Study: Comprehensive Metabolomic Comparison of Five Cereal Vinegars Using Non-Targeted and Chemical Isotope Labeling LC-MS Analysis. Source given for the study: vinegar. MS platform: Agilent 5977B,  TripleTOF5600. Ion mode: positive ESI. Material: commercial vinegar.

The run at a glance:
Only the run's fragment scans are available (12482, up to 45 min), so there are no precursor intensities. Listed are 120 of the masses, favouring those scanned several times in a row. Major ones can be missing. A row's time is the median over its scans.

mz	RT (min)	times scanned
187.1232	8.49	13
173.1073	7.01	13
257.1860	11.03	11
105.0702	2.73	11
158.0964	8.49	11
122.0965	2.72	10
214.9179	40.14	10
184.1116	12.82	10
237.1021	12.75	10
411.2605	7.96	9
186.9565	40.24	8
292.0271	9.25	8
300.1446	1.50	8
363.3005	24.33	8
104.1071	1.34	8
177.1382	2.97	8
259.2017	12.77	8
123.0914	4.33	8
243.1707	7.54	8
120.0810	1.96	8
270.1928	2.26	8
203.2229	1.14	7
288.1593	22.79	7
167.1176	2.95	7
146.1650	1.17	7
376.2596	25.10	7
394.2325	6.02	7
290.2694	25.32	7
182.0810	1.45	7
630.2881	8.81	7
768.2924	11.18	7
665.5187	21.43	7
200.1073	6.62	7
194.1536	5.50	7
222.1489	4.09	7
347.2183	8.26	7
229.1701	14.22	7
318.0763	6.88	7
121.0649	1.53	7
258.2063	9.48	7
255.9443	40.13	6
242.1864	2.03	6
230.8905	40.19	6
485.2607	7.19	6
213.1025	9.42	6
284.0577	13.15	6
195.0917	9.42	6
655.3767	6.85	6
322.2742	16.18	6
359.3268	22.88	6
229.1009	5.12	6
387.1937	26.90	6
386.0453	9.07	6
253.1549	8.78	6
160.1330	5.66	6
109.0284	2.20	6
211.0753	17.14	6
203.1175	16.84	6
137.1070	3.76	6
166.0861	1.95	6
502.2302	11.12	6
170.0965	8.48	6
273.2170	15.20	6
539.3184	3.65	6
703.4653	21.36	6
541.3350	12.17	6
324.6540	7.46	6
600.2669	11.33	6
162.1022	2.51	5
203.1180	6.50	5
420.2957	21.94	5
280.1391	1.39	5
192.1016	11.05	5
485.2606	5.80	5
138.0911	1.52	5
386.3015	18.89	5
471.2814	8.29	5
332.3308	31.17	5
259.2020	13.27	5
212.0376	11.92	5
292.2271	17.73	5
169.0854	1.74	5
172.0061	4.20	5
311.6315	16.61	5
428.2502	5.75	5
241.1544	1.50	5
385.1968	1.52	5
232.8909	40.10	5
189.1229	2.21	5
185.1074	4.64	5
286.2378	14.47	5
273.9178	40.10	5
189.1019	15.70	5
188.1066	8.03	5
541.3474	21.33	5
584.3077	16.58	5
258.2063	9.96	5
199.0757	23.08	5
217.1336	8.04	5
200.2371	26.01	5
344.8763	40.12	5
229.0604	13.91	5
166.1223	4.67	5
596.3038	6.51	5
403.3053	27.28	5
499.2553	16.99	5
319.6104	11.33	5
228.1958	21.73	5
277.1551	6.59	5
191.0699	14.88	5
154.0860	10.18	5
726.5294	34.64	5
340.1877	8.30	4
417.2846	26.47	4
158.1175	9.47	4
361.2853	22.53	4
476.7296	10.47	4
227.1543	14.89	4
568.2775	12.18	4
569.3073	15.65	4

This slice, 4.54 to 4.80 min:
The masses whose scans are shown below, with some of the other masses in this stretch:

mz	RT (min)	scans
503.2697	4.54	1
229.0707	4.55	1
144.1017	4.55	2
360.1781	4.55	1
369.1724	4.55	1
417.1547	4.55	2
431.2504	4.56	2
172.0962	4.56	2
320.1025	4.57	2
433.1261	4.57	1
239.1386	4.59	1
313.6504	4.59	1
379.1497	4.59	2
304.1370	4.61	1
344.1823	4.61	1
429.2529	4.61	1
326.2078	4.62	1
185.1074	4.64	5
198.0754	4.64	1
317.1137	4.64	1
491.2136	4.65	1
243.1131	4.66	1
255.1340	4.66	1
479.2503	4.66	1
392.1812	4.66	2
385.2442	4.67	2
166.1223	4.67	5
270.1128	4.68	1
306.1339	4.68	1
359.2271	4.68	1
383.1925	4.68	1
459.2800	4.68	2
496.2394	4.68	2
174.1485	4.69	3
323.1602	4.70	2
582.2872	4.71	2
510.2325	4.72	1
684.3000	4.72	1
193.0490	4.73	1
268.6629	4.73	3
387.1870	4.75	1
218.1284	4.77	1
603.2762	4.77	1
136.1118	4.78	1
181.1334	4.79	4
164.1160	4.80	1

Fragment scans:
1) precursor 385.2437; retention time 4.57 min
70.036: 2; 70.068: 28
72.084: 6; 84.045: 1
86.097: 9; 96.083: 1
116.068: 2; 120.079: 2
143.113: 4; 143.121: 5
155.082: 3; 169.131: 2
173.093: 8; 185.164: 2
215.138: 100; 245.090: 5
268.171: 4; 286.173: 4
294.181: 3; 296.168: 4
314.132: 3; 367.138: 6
Tentative composition C18H33N4O5+. A better scan would help confirm this.

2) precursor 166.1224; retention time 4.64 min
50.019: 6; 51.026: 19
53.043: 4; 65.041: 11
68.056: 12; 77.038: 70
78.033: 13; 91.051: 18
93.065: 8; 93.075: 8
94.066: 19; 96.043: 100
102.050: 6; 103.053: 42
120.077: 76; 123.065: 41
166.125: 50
Composition C10H16NO+; not identified further. A better scan would help confirm this. Some main peaks are unassigned, so the spectrum may be mixed.

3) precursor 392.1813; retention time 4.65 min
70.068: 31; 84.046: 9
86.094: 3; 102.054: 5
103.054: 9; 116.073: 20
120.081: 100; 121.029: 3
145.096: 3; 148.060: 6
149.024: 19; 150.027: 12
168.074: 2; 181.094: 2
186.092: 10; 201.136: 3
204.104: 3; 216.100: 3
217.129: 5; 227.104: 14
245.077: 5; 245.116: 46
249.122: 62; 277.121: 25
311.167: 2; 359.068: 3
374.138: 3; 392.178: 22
[M+H]+ of C19H25N3O6; probably Phe-Glu-Pro, NC(Cc1ccccc1)C(=O)NC(CCC(=O)O)C(=O)N1CCCC1C(=O)O or a near isomer. Class: Carboxylic acids and derivatives.
Annotated peaks: 103.054 = C8H7+; 120.081 = C8H10N+; 148.060 = C5H10NO4+; 149.024 = C8H5O3+; 186.092 = C12H12NO+; 227.104 = C10H15N2O4+ (C9H11NO2 lost); 245.077 = C9H13N2O6+ (C10H13N lost); 245.116 = C13H15N3O2+•; 277.121 = C14H17N2O4+ (C5H9NO2 lost); 392.178 = precursor

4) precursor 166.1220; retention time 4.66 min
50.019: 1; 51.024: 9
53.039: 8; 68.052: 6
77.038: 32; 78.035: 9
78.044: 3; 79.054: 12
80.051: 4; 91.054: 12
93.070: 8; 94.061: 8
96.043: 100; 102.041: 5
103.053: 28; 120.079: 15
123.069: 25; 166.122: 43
Tentative composition C10H16NO+. A better scan would help confirm this.

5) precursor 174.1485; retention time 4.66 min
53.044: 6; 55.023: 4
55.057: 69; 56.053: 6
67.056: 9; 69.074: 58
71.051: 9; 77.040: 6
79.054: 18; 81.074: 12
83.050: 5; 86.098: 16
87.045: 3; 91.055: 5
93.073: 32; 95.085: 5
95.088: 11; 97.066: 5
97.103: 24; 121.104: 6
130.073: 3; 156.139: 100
Mass differences fit H2O to 156.139. By mass alone: 97.103 C7H13+.

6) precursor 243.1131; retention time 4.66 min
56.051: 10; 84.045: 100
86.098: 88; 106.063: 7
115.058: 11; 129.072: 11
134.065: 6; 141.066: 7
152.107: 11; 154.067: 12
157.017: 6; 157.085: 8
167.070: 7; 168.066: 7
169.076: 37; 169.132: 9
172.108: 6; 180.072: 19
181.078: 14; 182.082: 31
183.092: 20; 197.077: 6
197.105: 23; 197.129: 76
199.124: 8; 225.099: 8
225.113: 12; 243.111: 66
Tentative composition C14H15N2O2+. This ion alone may not settle the call.

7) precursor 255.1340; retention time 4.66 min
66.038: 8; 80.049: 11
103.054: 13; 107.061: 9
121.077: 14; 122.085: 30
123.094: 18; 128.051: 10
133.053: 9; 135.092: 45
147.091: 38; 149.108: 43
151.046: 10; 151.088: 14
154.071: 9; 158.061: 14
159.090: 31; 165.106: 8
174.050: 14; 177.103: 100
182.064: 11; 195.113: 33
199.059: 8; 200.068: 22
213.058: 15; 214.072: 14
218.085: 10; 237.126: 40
Likely formula C12H18N2O4 ([M+H]+, ion C12H19N2O4+). Class: Diazines.
Annotated peaks: 80.049 = C5H6N+ (C7H13NO4 lost); 103.054 = C8H7+ (C4H12N2O4 lost); 107.061 = C6H7N2+ (C6H12O4 lost); 121.077 = C7H9N2+ (C5H10O4 lost); 122.085 = C7H10N2+•; 128.051 = C9H6N+; 135.092 = C8H11N2+ (C4H8O4 lost); 147.091 = C9H11N2+ (C3H8O4 lost); 149.108 = C9H13N2+ (C3H6O4 lost); 151.088 = C8H11N2O+ (C4H8O3 lost); 158.061 = C10H8NO+; 177.103 = C10H13N2O+ (C2H6O3 lost); 195.113 = C10H15N2O2+ (C2H4O2 lost)

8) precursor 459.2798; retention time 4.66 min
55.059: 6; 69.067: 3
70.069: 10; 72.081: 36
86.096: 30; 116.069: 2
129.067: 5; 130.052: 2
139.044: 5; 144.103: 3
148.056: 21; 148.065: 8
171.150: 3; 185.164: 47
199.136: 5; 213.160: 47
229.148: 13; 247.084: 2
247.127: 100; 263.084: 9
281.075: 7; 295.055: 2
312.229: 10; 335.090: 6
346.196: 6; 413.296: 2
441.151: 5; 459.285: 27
Likely formula C21H38N4O7 ([M+H]+, ion C21H39N4O7+). Class: Polypeptides.
Annotated peaks: 72.081 = C4H10N+; 86.096 = C5H12N+; 129.067 = C5H9N2O2+; 185.164 = C10H21N2O+; 213.160 = C11H21N2O2+; 229.148 = C15H19NO+•; 312.229 = C16H30N3O3+ (C5H9NO4 lost); 459.285 = precursor

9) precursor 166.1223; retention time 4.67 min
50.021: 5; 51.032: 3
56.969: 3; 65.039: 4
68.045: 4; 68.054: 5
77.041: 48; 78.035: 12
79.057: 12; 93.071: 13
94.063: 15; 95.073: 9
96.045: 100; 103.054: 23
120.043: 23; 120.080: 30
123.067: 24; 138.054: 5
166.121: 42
Composition C10H16NO+; not identified further. A better scan would help confirm this.

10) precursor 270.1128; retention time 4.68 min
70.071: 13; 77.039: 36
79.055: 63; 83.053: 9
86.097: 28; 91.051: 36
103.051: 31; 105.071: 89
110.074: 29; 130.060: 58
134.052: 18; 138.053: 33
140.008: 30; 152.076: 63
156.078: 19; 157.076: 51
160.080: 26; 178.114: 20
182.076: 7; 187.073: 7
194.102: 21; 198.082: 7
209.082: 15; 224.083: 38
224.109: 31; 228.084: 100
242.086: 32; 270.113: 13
Likely formula C16H15NO3 ([M+H]+, ion C16H16NO3+).

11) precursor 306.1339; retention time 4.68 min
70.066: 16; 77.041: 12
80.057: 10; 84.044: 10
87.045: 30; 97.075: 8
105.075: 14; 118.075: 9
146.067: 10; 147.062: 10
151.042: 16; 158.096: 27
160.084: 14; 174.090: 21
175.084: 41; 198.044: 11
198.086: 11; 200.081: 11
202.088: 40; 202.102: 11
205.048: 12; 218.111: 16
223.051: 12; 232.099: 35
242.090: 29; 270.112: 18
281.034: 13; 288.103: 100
By mass alone: 158.096 C11H12N+, 87.045 C4H7O2+, 70.066 C4H8N+.

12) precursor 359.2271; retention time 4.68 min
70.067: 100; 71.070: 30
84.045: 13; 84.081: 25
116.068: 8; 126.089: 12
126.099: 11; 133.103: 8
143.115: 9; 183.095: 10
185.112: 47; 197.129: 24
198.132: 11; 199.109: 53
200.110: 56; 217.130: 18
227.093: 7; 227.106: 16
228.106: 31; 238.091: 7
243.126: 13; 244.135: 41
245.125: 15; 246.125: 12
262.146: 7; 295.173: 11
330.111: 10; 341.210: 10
By mass alone: 84.081 C5H10N+, 84.045 C4H6NO+.

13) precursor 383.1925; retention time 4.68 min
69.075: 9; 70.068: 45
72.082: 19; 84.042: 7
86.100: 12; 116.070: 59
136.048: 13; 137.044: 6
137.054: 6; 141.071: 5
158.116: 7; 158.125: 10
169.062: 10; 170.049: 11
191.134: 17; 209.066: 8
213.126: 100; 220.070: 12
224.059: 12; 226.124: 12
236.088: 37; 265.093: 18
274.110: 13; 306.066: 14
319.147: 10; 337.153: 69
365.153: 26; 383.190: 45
Mass differences fit C2H6O to 337.153. By mass alone: 116.070 C5H10NO2+.

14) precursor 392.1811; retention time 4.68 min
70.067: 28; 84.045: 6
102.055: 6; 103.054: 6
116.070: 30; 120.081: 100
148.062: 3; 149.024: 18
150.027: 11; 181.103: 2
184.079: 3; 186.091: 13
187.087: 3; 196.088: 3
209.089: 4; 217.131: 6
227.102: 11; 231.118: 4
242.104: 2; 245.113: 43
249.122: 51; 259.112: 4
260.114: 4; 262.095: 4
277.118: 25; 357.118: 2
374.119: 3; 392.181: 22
[M+H]+ of C19H25N3O6; probably Phe-Glu-Pro, NC(Cc1ccccc1)C(=O)NC(CCC(=O)O)C(=O)N1CCCC1C(=O)O or a near isomer. Class: Carboxylic acids and derivatives.
Annotated peaks: 84.045 = C4H6NO+; 102.055 = C4H8NO2+; 103.054 = C8H7+; 116.070 = C5H10NO2+; 120.081 = C8H10N+; 149.024 = C8H5O3+; 186.091 = C12H12NO+; 227.102 = C10H15N2O4+ (C9H11NO2 lost); 231.118 = C18H15+; 245.113 = C10H17N2O5+ (C9H9NO lost); 249.122 = C13H17N2O3+ (C6H9NO3 lost); 260.114 = C11H18NO6+ (C8H8N2 lost); 277.118 = C14H17N2O4+ (C5H9NO2 lost); 392.181 = precursor

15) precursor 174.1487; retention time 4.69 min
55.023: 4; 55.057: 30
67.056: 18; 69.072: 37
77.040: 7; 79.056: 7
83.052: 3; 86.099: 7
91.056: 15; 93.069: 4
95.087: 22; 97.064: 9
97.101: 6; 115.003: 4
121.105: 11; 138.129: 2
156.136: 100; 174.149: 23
Tentative composition C9H20NO2+. This spectrum alone may not be enough to confirm it. Some main peaks are unassigned, so the spectrum may be mixed.

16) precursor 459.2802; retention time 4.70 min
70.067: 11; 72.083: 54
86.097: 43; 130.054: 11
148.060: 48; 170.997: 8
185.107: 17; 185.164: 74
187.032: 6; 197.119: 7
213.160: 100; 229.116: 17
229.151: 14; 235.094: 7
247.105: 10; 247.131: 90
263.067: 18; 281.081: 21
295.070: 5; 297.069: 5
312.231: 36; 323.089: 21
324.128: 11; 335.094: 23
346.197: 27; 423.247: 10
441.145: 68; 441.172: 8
Likely formula C21H38N4O7 ([M+H]+, ion C21H39N4O7+).
Annotated peaks: 86.097 = C5H12N+; 130.054 = C8H6N2+•; 185.107 = C12H13N2+; 185.164 = C10H21N2O+; 213.160 = C11H21N2O2+; 229.116 = C5H17N4O6+; 235.094 = C8H15N2O6+; 247.105 = C8H15N4O5+; 247.131 = C10H19N2O5+; 346.197 = C15H28N3O6+ (C6H11NO lost)

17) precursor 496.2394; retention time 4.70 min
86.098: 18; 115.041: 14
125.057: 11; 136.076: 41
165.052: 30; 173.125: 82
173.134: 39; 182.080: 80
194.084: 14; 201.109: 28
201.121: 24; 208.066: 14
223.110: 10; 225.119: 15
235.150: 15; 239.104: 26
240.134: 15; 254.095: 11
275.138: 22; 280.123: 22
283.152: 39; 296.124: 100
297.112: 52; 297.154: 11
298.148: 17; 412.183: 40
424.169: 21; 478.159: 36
Tentative composition C22H34N5O8+.
Annotated peaks: 136.076 = C8H10NO+; 165.052 = C4H9N2O5+; 173.134 = C13H17+; 194.084 = C13H10N2+•; 225.119 = C6H17N4O5+; 235.150 = C18H19+; 239.104 = C11H15N2O4+; 240.134 = C11H18N3O3+; 283.152 = C10H23N2O7+; 296.124 = C13H18N3O5+; 412.183 = C17H26N5O7+ (C5H8O lost)

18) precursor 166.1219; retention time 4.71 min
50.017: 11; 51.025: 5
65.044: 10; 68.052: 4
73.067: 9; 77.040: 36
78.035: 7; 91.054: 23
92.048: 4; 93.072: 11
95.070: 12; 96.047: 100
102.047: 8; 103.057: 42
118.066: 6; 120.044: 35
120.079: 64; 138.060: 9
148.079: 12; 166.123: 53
Composition C10H16NO+; not identified further. A better scan would help confirm this. Some main peaks are unassigned, so the spectrum may be mixed.

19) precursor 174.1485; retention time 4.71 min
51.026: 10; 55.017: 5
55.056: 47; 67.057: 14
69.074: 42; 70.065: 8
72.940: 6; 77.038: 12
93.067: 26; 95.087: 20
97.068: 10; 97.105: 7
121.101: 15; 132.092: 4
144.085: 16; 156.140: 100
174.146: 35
Tentative composition C9H20NO2+. This spectrum alone may not be enough to confirm it.

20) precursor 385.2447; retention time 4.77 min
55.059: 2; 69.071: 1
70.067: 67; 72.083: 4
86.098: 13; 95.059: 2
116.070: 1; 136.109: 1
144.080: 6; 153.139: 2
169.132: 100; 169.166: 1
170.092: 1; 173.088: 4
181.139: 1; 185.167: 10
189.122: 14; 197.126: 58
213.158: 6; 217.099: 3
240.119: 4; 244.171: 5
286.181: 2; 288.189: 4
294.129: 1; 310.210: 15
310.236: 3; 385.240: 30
Tentative composition C18H33N4O5+. This spectrum alone may not be enough to confirm it.

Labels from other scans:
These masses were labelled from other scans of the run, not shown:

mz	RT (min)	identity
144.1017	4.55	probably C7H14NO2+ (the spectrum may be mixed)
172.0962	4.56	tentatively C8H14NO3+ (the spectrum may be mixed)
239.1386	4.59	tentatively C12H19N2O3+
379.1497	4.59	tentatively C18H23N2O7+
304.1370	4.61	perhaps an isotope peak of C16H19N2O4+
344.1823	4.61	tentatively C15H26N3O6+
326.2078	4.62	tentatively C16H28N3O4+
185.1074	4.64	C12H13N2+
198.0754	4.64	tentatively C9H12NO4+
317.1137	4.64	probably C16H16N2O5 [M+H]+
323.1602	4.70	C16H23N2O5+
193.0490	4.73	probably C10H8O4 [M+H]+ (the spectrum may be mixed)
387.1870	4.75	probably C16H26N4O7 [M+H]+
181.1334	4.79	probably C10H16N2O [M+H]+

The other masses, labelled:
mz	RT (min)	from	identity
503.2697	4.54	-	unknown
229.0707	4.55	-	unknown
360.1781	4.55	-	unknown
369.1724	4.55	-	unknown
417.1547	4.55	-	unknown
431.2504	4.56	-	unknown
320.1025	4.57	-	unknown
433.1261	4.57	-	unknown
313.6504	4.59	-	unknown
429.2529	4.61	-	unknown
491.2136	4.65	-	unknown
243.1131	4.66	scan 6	tentatively C14H15N2O2+
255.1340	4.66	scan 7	probably C12H18N2O4 [M+H]+
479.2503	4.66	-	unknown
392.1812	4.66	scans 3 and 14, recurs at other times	likely Phe-Glu-Pro or an isomer, C19H25N3O6 [M+H]+ (perhaps background, or a peak's tail)
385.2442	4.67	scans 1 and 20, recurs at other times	tentatively C18H33N4O5+ (perhaps background, or a peak's tail)
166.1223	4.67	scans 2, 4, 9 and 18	probably C10H16NO+ (the spectrum may be mixed)
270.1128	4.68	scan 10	probably C16H15NO3 [M+H]+
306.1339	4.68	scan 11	unknown
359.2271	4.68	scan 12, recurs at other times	unknown (perhaps background, or a peak's tail)
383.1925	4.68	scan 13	unknown
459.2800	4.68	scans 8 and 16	probably C21H38N4O7 [M+H]+
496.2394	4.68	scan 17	tentatively C22H34N5O8+
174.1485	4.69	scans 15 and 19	tentatively C9H20NO2+ (the spectrum may be mixed)
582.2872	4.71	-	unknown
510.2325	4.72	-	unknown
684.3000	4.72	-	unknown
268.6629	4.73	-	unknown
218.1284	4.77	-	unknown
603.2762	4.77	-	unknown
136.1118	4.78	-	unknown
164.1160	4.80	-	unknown